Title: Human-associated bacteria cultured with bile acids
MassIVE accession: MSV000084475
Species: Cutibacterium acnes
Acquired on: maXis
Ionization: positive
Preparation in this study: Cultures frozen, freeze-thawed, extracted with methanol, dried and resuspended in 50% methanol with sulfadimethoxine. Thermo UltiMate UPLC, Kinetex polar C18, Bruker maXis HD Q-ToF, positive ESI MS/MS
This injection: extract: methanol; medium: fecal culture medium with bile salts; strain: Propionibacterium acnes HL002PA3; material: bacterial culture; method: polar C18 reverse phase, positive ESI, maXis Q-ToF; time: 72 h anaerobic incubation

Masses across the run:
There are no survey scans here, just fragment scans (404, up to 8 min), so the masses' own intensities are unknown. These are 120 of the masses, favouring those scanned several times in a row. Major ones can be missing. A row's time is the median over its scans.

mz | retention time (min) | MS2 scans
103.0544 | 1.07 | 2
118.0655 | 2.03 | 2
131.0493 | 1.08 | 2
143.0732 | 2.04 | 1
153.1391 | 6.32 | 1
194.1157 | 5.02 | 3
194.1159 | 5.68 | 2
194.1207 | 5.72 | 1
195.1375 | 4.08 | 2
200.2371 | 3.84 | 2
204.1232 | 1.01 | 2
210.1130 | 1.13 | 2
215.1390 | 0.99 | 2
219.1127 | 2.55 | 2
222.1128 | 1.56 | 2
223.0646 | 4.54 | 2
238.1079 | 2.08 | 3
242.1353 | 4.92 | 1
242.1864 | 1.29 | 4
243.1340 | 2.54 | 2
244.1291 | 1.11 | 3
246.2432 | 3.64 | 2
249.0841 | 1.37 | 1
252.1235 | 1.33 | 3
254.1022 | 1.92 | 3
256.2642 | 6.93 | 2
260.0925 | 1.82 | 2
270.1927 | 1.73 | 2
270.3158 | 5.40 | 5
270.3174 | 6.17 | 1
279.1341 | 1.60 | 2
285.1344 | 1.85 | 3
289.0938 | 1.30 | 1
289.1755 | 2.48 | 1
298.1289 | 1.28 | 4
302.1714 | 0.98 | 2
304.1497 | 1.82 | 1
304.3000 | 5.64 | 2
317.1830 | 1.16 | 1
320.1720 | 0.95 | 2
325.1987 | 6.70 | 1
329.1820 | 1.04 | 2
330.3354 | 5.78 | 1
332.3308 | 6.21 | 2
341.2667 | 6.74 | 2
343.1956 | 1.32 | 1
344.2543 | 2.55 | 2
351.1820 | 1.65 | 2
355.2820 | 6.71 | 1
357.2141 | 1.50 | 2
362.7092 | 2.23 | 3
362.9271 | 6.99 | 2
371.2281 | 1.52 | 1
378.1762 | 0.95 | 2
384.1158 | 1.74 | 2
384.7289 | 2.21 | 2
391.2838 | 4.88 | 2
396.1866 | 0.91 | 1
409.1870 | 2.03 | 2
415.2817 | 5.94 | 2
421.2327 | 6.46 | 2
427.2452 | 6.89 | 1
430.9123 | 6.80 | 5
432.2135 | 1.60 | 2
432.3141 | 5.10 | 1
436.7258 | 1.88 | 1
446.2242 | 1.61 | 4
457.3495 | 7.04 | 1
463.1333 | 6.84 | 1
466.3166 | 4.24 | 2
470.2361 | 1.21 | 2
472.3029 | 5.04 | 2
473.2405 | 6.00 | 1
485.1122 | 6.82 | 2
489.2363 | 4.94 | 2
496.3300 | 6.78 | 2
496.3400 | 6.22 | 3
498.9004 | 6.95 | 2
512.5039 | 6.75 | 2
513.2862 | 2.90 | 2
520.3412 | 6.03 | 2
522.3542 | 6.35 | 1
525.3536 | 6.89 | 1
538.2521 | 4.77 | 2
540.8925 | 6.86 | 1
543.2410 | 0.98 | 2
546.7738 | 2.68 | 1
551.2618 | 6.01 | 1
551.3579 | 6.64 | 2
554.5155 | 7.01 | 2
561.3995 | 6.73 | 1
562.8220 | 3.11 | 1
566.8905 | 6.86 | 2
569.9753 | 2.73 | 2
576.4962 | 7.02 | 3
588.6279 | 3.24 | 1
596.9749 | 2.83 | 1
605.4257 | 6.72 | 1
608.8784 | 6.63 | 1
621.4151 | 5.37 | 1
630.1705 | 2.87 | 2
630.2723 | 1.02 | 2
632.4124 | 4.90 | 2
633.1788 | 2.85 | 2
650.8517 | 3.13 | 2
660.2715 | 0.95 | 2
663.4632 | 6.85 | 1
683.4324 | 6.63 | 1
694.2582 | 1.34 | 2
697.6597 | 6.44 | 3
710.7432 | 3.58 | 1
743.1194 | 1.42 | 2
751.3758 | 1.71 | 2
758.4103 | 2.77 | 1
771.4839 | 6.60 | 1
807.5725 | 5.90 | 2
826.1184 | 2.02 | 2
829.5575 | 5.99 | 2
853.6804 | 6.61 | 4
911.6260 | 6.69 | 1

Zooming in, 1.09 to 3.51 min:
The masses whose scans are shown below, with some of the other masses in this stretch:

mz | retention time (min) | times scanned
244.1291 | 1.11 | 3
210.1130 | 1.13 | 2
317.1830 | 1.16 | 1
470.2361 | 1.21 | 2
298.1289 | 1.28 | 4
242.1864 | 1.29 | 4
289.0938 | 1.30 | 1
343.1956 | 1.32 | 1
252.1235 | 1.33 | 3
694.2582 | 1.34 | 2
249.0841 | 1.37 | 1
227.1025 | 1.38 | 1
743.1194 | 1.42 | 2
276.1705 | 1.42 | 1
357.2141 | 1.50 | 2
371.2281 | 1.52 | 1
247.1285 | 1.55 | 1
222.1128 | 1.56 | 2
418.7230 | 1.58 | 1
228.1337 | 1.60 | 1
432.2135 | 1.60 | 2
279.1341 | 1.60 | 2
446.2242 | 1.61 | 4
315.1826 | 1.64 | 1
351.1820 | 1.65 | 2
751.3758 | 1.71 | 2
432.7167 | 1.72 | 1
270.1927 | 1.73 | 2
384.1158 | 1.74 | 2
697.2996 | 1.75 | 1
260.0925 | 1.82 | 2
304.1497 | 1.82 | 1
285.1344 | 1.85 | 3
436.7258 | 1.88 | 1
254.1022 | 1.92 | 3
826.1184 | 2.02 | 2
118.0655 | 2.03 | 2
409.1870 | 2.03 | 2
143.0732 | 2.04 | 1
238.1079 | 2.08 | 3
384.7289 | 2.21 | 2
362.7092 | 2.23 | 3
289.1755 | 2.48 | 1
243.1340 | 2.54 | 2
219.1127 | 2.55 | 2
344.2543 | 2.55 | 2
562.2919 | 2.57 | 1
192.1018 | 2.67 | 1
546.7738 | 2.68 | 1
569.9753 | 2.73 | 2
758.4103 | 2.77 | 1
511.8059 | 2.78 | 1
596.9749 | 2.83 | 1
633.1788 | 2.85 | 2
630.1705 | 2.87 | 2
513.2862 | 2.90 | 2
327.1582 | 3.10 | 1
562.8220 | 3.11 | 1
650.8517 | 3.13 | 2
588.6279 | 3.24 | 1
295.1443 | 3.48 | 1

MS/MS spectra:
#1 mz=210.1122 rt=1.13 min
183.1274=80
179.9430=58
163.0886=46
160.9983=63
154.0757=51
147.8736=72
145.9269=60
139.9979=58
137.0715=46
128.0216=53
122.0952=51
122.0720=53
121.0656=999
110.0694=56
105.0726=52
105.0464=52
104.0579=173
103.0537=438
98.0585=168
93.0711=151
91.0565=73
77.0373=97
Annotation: The ion is C11H16NO3+.
Peaks:
103.0537 C8H7+ loss of C3H9NO3
121.0656 C8H9O+ loss of C3H7NO2

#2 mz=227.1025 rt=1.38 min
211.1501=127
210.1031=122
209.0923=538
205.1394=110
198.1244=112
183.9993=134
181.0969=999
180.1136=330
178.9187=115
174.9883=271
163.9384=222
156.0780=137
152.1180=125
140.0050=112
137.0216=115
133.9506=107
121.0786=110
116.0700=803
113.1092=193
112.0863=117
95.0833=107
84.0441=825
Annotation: C10H15N2O4+; most likely C10H14N2O4 as [M+H]+. No structure assigned.
Peaks:
84.0441 C4H6NO+ loss of C6H9NO3
116.0700 C5H10NO2+ loss of C5H5NO2
181.0969 C9H13N2O2+ loss of CH2O2
209.0923 C10H13N2O3+ loss of H2O

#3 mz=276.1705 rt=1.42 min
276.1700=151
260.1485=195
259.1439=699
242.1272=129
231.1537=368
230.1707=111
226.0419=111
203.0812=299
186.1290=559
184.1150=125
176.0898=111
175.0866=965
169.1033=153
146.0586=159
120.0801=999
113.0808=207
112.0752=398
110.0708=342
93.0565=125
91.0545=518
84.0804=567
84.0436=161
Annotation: C15H22N3O2+; most likely C15H21N3O2 as [M+H]+. No structure assigned.
Candidates, with the chance of each:
3-(4-aminobutyl)-6-benzylpiperazine-2,5-dione, NCCCCC1NC(=O)C(Cc2ccccc2)NC1=O as [M+H]+: 0.34
Lysylphenylalanine, NCCCCC(N)C(=O)NC(Cc1ccccc1)C(=O)O as [M+H-H2O]+: 0.04
not listed: 0.62
Peaks:
84.0436 C4H6NO+ loss of C11H16N2O
84.0804 C5H10N+ loss of C10H12N2O2
91.0545 C7H7+ loss of C8H15N3O2
110.0708 C5H8N3+ loss of C10H14O2
112.0752 C6H10NO+ loss of C9H12N2O
120.0801 C8H10N+ loss of C7H12N2O2
175.0866 C10H11N2O+ loss of C5H11NO
186.1290 C13H16N+ loss of C2H6N2O2
203.0812 C11H11N2O2+ loss of C4H11N
259.1439 C15H19N2O2+ loss of NH3
276.1700 C15H22N3O2+ precursor

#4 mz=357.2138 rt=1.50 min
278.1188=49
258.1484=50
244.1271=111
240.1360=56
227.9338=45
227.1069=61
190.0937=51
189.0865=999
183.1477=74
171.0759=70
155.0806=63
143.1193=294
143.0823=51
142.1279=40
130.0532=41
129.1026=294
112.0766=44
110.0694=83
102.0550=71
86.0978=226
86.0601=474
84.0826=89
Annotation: Tentatively Ile-Pro-Gln, CCC(C)C(N)C(=O)N1CCCC1C(=O)NC(CCC(N)=O)C(=O)O or a related isomer (C16H28N4O5, [M+H]+). A better scan would help confirm this.
Candidates for C16H28N4O5 [M+H]+, with the chance of each:
Ile-Pro-Gln, CCC(C)C(N)C(=O)N1CCCC1C(=O)NC(CCC(N)=O)C(=O)O: 0.31
Leu-Pro-Gln, CC(C)CC(N)C(=O)N1CCCC1C(=O)NC(CCC(N)=O)C(=O)O: 0.16
not listed: 0.53
Peaks:
86.0601 C4H8NO+
102.0550 C4H8NO2+
112.0766 C6H10NO+
129.1026 C6H13N2O+
143.0823 C6H11N2O2+
171.0759 C7H11N2O3+ loss of C9H18N2O2
189.0865 C7H13N2O4+ loss of C9H16N2O

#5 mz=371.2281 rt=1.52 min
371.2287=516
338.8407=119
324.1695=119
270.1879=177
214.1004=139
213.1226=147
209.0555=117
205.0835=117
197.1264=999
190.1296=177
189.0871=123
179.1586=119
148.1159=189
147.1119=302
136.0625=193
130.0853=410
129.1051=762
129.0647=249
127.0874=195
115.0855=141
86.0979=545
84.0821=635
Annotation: The ion is C17H31N4O5+. A better scan would help confirm this.

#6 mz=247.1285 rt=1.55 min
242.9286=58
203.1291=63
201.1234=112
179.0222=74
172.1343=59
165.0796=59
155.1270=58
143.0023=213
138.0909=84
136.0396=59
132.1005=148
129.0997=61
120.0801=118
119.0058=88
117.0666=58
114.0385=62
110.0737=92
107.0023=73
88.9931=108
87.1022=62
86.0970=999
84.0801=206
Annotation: Best ion formula, uncertain: C10H19N2O5+.
Candidates for C10H18N2O5 [M+H]+, with the chance of each:
Leu-Asp, CC(C)CC(N)C(=O)NC(CC(=O)O)C(=O)O: 0.05
Ile-Asp, CCC(C)C(N)C(=O)NC(CC(=O)O)C(=O)O: 0.04
aspartylleucine, CC(C)CC(NC(=O)C(N)CC(=O)O)C(=O)O: 0.04
beta-Aspartylleucine, CC(C)CC(NC(=O)CC(N)C(=O)O)C(=O)O: 0.03
not listed: 0.84
Peaks:
84.0801 C5H10N+ loss of C5H9NO5
86.0970 C5H12N+ loss of C5H7NO5
117.0666 C4H9N2O2+ loss of C6H10O3
120.0801 C8H10N+
136.0396 C7H6NO2+
138.0909 C8H12NO+ loss of C2H7NO4
172.1343 C9H18NO2+ loss of CHNO3
201.1234 C9H17N2O3+ loss of CH2O2

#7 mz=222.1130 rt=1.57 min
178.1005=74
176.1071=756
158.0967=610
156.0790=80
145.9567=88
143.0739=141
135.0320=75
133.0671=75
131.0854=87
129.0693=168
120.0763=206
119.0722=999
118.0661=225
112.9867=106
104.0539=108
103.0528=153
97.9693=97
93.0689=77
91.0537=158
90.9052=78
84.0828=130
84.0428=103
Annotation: C12H16NO3+; most likely C12H15NO3 as [M+H]+. No structure assigned.
Peaks:
91.0537 C7H7+ loss of C5H9NO3
118.0661 C8H8N+ loss of C4H8O3
119.0722 C8H9N+•
129.0693 C10H9+ loss of C2H7NO3
131.0854 C10H11+ loss of C2H5NO3
143.0739 C10H9N+•
158.0967 C11H12N+ loss of CH2O2 + H2O
176.1071 C11H14NO+ loss of CH2O2

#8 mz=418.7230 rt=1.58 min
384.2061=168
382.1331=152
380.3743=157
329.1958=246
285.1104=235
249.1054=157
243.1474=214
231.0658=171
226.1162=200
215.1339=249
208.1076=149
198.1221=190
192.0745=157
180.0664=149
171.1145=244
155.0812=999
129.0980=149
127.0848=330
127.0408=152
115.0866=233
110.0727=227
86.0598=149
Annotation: Small ions: 115.0866 C5H11N2O+, 86.0598 C4H8NO+.

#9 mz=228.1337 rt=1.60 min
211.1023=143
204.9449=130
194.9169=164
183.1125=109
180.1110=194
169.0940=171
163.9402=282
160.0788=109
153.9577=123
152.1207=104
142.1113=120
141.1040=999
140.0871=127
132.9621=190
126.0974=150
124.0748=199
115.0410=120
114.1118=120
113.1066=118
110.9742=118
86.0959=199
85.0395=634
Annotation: The ion is C10H18N3O3+. A better scan would help confirm this. Some main peaks are unassigned, so the spectrum may be mixed.

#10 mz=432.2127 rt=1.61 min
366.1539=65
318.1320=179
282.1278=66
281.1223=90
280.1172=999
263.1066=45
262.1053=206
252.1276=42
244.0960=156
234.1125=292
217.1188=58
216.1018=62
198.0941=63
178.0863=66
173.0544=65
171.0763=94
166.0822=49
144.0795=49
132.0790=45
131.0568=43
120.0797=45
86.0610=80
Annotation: Small ions: 171.0763 C7H11N2O3+, 86.0610 C4H8NO+.

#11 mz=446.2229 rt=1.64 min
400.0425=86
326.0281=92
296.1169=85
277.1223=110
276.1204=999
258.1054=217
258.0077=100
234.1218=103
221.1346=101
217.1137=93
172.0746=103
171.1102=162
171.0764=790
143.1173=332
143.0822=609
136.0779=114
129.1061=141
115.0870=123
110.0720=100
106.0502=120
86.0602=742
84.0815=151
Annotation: C18H32N5O8+; most likely C18H31N5O8 as [M+H]+. No structure assigned. A better scan would help confirm this.
Peaks:
84.0815 C5H10N+
86.0602 C4H8NO+
106.0502 C3H8NO3+
110.0720 C5H8N3+
115.0870 C5H11N2O+
143.0822 C6H11N2O2+
143.1173 C7H15N2O+
171.0764 C7H11N2O3+
172.0746 C9H8N4+•
258.1054 C5H16N5O7+ loss of C13H16O
276.1204 C10H18N3O6+ loss of C8H14N2O2

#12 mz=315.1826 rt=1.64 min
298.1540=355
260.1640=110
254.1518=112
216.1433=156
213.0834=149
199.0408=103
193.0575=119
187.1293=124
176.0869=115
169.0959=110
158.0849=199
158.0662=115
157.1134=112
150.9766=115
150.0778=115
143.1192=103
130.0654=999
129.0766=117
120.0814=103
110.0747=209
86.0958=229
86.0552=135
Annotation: Best ion formula, uncertain: C17H23N4O2+. A better scan would help confirm this.
Peaks:
86.0958 C5H12N+
120.0814 C8H10N+ loss of C9H13N3O2
129.0766 C4H9N4O+ loss of C13H14O
130.0654 C9H8N+ loss of C8H15N3O2
158.0849 C10H10N2+•
254.1518 C15H18N4+•
260.1640 C16H22NO2+ loss of CHN3
298.1540 C17H20N3O2+ loss of NH3

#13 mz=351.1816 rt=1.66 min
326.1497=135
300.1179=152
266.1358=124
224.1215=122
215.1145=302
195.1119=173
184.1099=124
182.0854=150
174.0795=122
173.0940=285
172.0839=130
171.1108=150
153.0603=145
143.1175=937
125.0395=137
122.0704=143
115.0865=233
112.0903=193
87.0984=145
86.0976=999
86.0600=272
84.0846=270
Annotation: Best ion formula, uncertain: C19H28ClN2O2+. A better scan would help confirm this.

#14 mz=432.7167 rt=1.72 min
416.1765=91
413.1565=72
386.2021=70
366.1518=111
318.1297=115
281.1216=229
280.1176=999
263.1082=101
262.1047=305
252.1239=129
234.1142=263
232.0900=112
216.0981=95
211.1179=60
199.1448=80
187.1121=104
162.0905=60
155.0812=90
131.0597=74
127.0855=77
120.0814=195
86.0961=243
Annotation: Small ions: 131.0597 C8H7N2+, 120.0814 C8H10N+, 86.0961 C5H12N+. Commonly read as 120.0814 (phenylalanine immonium), 86.0961 (leucine or isoleucine immonium), though other structures fit.

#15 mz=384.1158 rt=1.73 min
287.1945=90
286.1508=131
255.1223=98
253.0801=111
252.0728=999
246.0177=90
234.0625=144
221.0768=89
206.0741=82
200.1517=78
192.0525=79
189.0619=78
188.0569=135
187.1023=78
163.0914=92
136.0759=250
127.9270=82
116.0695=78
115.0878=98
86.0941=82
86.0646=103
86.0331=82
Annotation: Tentatively S-N6-succinyladenosine, O=C(O)CC(Nc1ncnc2c1ncn2C1OC(CO)C(O)C1O)C(=O)O or a related isomer (C14H17N5O8, [M+H]+).
Candidates for C14H17N5O8 [M+H]+, with the chance of each:
S-N6-succinyladenosine, O=C(O)CC(Nc1ncnc2c1ncn2C1OC(CO)C(O)C1O)C(=O)O: 0.47
Nc1nc2c(c(=O)[nH]1)n(CC=CC(=O)O)c(=O)n2C1OC(CO)C(O)C1O: 0.04
not listed: 0.49
Peaks:
136.0759 C8H10NO+
188.0569 C8H6N5O+ loss of C6H12O7
189.0619 C5H9N4O4+ loss of C9H9NO4
192.0525 C7H6N5O2+ loss of C7H12O6
221.0768 C7H13N2O6+ loss of C7H5N3O2
252.0728 C9H10N5O4+ loss of C5H8O4

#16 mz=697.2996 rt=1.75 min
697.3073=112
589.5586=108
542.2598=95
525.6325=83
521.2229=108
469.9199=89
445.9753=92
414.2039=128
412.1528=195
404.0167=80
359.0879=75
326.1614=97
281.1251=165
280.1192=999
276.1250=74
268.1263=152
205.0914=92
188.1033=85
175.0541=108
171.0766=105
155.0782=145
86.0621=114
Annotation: Small ions: 171.0766 C7H11N2O3+.

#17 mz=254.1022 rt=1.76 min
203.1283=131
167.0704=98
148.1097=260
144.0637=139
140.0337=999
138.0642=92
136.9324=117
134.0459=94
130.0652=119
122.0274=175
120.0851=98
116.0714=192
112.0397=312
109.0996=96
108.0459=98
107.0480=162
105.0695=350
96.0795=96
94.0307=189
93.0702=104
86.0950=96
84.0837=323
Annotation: C12H16NO5+; most likely C12H15NO5 as [M+H]+. No structure assigned.
Peaks:
93.0702 C7H9+ loss of C5H7NO5
105.0695 C8H9+ loss of C4H7NO5
112.0397 C5H6NO2+ loss of C7H10O3
116.0714 C5H10NO2+ loss of C7H6O3
130.0652 C9H8N+ loss of C3H8O5
134.0459 C4H8NO4+ loss of C8H8O
140.0337 C6H6NO3+ loss of C6H10O2
167.0704 C9H11O3+ loss of C3H5NO2

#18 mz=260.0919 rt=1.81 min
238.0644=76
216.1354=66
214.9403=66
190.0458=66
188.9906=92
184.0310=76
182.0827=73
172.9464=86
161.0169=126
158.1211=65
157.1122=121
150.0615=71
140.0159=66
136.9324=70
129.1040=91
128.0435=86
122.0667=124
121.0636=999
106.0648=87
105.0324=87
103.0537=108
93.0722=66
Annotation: Best ion formula, uncertain: C14H14NO4+.

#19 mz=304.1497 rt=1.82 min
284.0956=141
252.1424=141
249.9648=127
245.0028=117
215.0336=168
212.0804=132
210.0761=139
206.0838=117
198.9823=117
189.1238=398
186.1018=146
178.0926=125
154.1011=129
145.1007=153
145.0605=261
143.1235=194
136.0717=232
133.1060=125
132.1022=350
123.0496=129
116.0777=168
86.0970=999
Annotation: The ion is C12H22N3O6+. A better scan would help confirm this.
Candidates for C12H21N3O6 [M+H]+, with the chance of each:
Asp-Gly-Leu, CC(C)CC(NC(=O)CNC(=O)C(N)CC(=O)O)C(=O)O: 0.19
Asp-Gly-Ile, CCC(C)C(NC(=O)CNC(=O)C(N)CC(=O)O)C(=O)O: 0.05
Gly-Asp-Ile, CCC(C)C(NC(=O)C(CC(=O)O)NC(=O)CN)C(=O)O: 0.04
Leu-Gly-Asp, CC(C)CC(N)C(=O)NCC(=O)NC(CC(=O)O)C(=O)O: 0.04
not listed: 0.68
Peaks:
86.0970 C5H12N+
132.1022 C6H14NO2+ loss of C6H8N2O4
136.0717 C3H10N3O3+ loss of C9H12O3
145.0605 C5H9N2O3+ loss of C7H13NO3
145.1007 C11H13+
186.1018 C11H12N3+
189.1238 C8H17N2O3+ loss of C4H5NO3
210.0761 C10H12NO4+
212.0804 C9H12N2O4+•

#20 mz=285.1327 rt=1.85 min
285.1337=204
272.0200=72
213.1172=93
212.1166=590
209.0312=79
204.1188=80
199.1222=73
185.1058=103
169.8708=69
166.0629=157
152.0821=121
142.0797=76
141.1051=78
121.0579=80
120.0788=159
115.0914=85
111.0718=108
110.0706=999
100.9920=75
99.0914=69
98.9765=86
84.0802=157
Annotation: C15H17N4O2+; most likely C15H16N4O2 as [M+H]+. No structure assigned. A better scan would help confirm this.
Candidates for C15H16N4O2 [M+H]+, with the chance of each:
CYCLO(-HIS-PHE), O=C1NC(Cc2cnc[nH]2)C(=O)NC1Cc1ccccc1: 0.26
not listed: 0.74
Peaks:
84.0802 C5H10N+
99.0914 C5H11N2+ loss of C10H6N2O2
110.0706 C5H8N3+ loss of C10H9NO2
152.0821 C7H10N3O+ loss of C8H7NO
199.1222 C13H15N2+ loss of C2H2N2O2
285.1337 C15H17N4O2+ precursor

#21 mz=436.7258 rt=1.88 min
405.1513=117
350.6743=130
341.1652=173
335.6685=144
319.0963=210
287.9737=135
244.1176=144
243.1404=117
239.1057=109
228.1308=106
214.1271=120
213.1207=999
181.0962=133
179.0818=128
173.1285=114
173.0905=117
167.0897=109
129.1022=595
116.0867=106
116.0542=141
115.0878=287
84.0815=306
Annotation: Small ions: 84.0815 C5H10N+. Commonly read as 84.0815 (lysine or pipecolate immonium), though other structures fit.

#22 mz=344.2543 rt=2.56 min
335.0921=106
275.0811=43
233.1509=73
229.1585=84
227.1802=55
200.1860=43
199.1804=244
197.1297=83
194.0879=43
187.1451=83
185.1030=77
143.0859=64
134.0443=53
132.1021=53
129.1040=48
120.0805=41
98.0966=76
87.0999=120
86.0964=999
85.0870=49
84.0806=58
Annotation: The ion is C17H34N3O4+.
Candidates for C17H33N3O4 [M+H]+, with the chance of each:
Leu-Leu-Val, CC(C)CC(N)C(=O)NC(CC(C)C)C(=O)NC(C(=O)O)C(C)C: 0.17
Ile-Ile-Val, CCC(C)C(N)C(=O)NC(C(=O)NC(C(=O)O)C(C)C)C(C)CC: 0.12
Leu-Ile-Val, CCC(C)C(NC(=O)C(N)CC(C)C)C(=O)NC(C(=O)O)C(C)C: 0.11
Ile-Leu-Val, CCC(C)C(N)C(=O)NC(CC(C)C)C(=O)NC(C(=O)O)C(C)C: 0.06
not listed: 0.54
Peaks:
84.0806 C5H10N+
86.0964 C5H12N+
98.0966 C6H12N+
120.0805 C8H10N+
132.1021 C6H14NO2+
134.0443 C4H8NO4+
143.0859 C11H11+
187.1451 C9H19N2O2+ loss of C8H15NO2
197.1297 C10H17N2O2+ loss of C7H17NO2
199.1804 C11H23N2O+ loss of C6H11NO3
229.1585 C16H21O+
233.1509 C10H21N2O4+ loss of C7H13N

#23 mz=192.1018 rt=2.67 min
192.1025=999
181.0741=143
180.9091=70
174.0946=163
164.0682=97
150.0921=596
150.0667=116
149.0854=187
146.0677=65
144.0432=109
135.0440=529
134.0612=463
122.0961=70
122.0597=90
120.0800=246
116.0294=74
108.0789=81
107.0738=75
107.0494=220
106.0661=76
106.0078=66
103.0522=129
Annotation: The ion is C11H14NO2+.
Peaks:
106.0661 C7H8N+ loss of C4H6O2
107.0494 C7H7O+ loss of C4H7NO
107.0738 C7H9N+•
120.0800 C8H10N+ loss of C3H4O2
122.0597 C7H8NO+ loss of C4H6O
122.0961 C8H12N+ loss of C3H2O2
134.0612 C8H8NO+ loss of C3H6O
135.0440 C8H7O2+ loss of C3H7N
150.0921 C9H12NO+ loss of C2H2O
192.1025 C11H14NO2+ precursor

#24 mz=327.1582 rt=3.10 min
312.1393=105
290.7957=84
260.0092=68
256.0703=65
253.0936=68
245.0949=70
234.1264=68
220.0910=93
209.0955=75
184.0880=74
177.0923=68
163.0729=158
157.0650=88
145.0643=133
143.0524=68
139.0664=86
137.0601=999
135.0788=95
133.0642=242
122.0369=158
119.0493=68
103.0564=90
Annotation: The ion is C20H23O4+.
Candidates for C20H26O6 [M+H-2H2O]+, with the chance of each:
Secoisolariciresinol, COc1cc(CC(CO)C(CO)Cc2ccc(O)c(OC)c2)ccc1O: 0.28
COc1ccc(CC(CO)C(CO)Cc2ccc(O)c(OC)c2)cc1O (in silico): 0.03
not listed: 0.69
Peaks:
119.0493 C8H7O+
122.0369 C7H6O2+•
133.0642 C9H9O+ loss of C11H14O3
137.0601 C8H9O2+ loss of C12H14O2
145.0643 C10H9O+ loss of C10H14O3
157.0650 C11H9O+ loss of C9H14O3
177.0923 C11H13O2+ loss of C9H10O2
209.0955 C15H13O+ loss of C5H10O3

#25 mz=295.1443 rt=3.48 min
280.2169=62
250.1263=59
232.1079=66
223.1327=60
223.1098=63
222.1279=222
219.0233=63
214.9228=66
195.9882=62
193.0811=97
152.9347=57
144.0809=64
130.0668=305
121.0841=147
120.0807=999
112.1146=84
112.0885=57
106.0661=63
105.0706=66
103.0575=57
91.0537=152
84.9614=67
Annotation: The ion is C18H19N2O2+.
Peaks:
91.0537 C7H7+
105.0706 C8H9+ loss of C10H10N2O2
106.0661 C7H8N+ loss of C11H11NO2
120.0807 C8H10N+ loss of C10H9NO2
144.0809 C10H10N+ loss of C8H9NO2
222.1279 C16H16N+ loss of C2H3NO2

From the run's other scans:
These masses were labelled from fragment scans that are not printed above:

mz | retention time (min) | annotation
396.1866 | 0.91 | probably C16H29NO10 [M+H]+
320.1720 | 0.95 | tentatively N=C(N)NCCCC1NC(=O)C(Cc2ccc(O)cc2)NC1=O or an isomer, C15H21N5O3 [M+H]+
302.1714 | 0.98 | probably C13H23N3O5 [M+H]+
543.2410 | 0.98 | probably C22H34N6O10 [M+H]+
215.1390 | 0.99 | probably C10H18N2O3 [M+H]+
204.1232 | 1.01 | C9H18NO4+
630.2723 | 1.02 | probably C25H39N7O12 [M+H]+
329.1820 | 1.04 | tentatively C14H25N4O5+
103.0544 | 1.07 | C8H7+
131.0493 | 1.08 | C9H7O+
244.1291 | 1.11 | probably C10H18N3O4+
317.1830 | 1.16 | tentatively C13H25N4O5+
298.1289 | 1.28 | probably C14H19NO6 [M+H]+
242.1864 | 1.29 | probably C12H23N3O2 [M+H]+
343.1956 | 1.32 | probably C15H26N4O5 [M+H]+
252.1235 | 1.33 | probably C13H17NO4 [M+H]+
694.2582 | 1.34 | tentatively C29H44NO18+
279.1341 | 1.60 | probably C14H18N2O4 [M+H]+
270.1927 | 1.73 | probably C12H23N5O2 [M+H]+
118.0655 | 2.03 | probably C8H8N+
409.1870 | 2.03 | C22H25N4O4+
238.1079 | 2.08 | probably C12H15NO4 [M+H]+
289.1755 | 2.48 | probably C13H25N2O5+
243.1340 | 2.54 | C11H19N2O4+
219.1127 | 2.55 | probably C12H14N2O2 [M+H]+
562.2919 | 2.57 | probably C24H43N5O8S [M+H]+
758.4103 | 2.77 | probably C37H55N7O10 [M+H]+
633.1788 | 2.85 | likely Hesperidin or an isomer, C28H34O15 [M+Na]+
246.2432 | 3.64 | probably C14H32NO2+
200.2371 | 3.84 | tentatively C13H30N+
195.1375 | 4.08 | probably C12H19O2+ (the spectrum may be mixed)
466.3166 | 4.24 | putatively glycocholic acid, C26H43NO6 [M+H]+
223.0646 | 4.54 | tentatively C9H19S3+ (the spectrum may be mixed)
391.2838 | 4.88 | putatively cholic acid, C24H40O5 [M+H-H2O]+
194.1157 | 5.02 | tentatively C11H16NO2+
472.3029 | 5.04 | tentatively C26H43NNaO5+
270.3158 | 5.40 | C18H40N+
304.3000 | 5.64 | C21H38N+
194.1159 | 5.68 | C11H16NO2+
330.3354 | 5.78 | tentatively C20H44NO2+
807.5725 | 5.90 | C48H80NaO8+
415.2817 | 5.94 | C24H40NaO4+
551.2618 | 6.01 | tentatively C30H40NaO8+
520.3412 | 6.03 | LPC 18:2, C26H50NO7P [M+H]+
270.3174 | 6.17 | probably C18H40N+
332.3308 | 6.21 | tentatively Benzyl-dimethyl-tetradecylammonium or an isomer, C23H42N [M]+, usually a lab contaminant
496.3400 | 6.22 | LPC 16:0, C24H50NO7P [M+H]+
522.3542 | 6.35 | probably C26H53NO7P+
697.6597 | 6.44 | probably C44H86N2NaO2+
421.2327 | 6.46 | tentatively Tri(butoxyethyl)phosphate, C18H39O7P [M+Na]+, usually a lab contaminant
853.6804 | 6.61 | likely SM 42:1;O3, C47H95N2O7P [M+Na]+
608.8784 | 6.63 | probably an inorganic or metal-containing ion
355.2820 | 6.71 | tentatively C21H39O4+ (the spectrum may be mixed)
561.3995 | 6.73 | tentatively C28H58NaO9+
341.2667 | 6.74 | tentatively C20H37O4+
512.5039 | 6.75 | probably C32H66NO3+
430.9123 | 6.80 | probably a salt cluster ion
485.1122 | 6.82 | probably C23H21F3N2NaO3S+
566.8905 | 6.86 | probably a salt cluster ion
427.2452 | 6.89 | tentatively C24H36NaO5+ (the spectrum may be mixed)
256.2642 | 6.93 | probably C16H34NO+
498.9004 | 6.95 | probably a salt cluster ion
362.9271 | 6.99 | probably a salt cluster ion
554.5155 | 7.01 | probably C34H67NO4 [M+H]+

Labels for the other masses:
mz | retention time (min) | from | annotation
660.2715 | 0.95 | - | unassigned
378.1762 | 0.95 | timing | probably [M+H-H2O]+ of the molecule that gives 396.1866 (C16H29NO10)
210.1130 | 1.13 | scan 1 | C11H16NO3+
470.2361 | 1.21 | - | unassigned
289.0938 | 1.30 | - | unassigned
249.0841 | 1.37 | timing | probably [M+Na]+ of the molecule that gives 227.1025 (C10H14N2O4)
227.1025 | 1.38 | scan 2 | probably C10H14N2O4 [M+H]+
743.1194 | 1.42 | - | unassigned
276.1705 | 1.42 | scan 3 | probably C15H21N3O2 [M+H]+
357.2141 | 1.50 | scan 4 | tentatively Ile-Pro-Gln or an isomer, C16H28N4O5 [M+H]+
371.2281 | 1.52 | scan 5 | probably C17H31N4O5+
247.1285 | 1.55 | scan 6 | tentatively C10H19N2O5+
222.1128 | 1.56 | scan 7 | probably C12H15NO3 [M+H]+
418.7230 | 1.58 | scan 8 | unassigned
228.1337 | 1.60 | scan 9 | probably C10H18N3O3+ (the spectrum may be mixed)
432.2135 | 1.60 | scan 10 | unassigned
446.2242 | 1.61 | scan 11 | probably C18H31N5O8 [M+H]+
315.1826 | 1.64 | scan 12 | tentatively C17H23N4O2+
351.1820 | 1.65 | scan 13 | tentatively C19H28ClN2O2+
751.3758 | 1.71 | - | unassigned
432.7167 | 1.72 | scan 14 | unassigned
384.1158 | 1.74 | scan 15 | tentatively S-N6-succinyladenosine or an isomer, C14H17N5O8 [M+H]+
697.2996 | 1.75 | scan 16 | unassigned
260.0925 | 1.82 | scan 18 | tentatively C14H14NO4+
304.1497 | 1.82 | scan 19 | probably C12H22N3O6+
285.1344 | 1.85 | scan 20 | probably C15H16N4O2 [M+H]+
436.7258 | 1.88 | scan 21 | unassigned
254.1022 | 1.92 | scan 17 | probably C12H15NO5 [M+H]+
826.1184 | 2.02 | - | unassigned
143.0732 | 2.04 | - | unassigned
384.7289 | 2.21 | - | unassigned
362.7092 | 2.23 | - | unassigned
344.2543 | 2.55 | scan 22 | C17H34N3O4+
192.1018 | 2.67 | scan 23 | C11H14NO2+
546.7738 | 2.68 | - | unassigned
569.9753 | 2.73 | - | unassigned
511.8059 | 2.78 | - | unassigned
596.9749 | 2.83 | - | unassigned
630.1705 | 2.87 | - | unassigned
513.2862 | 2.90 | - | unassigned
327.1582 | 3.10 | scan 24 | C20H23O4+
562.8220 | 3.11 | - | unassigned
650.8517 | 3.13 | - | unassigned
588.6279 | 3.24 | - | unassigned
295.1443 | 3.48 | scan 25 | C18H19N2O2+
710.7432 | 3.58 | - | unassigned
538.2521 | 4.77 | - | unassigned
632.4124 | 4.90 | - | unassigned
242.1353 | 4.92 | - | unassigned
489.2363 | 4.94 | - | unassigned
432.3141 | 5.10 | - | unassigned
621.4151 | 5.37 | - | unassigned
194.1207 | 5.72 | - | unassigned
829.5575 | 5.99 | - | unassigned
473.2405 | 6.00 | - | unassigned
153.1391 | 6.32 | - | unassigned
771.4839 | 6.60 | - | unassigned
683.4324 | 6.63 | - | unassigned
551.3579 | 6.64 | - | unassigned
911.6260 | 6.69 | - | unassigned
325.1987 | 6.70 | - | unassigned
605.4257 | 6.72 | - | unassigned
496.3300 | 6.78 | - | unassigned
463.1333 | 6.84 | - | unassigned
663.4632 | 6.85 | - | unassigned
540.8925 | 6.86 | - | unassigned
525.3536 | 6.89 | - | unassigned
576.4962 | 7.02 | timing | probably [M+Na]+ of the molecule that gives 554.5155 (C34H67NO4)
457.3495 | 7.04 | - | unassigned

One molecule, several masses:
- At 0.91 min, 2 masses probably come from one molecule, C16H29NO10: 396.1866 [M+H]+ and 378.1762 [M+H-H2O]+.
- At 1.38 min, 2 masses probably come from one molecule, C10H14N2O4: 227.1025 [M+H]+ and 249.0841 [M+Na]+.
- At 7.01 min, 2 masses probably come from one molecule, C34H67NO4: 554.5155 [M+H]+ and 576.4962 [M+Na]+.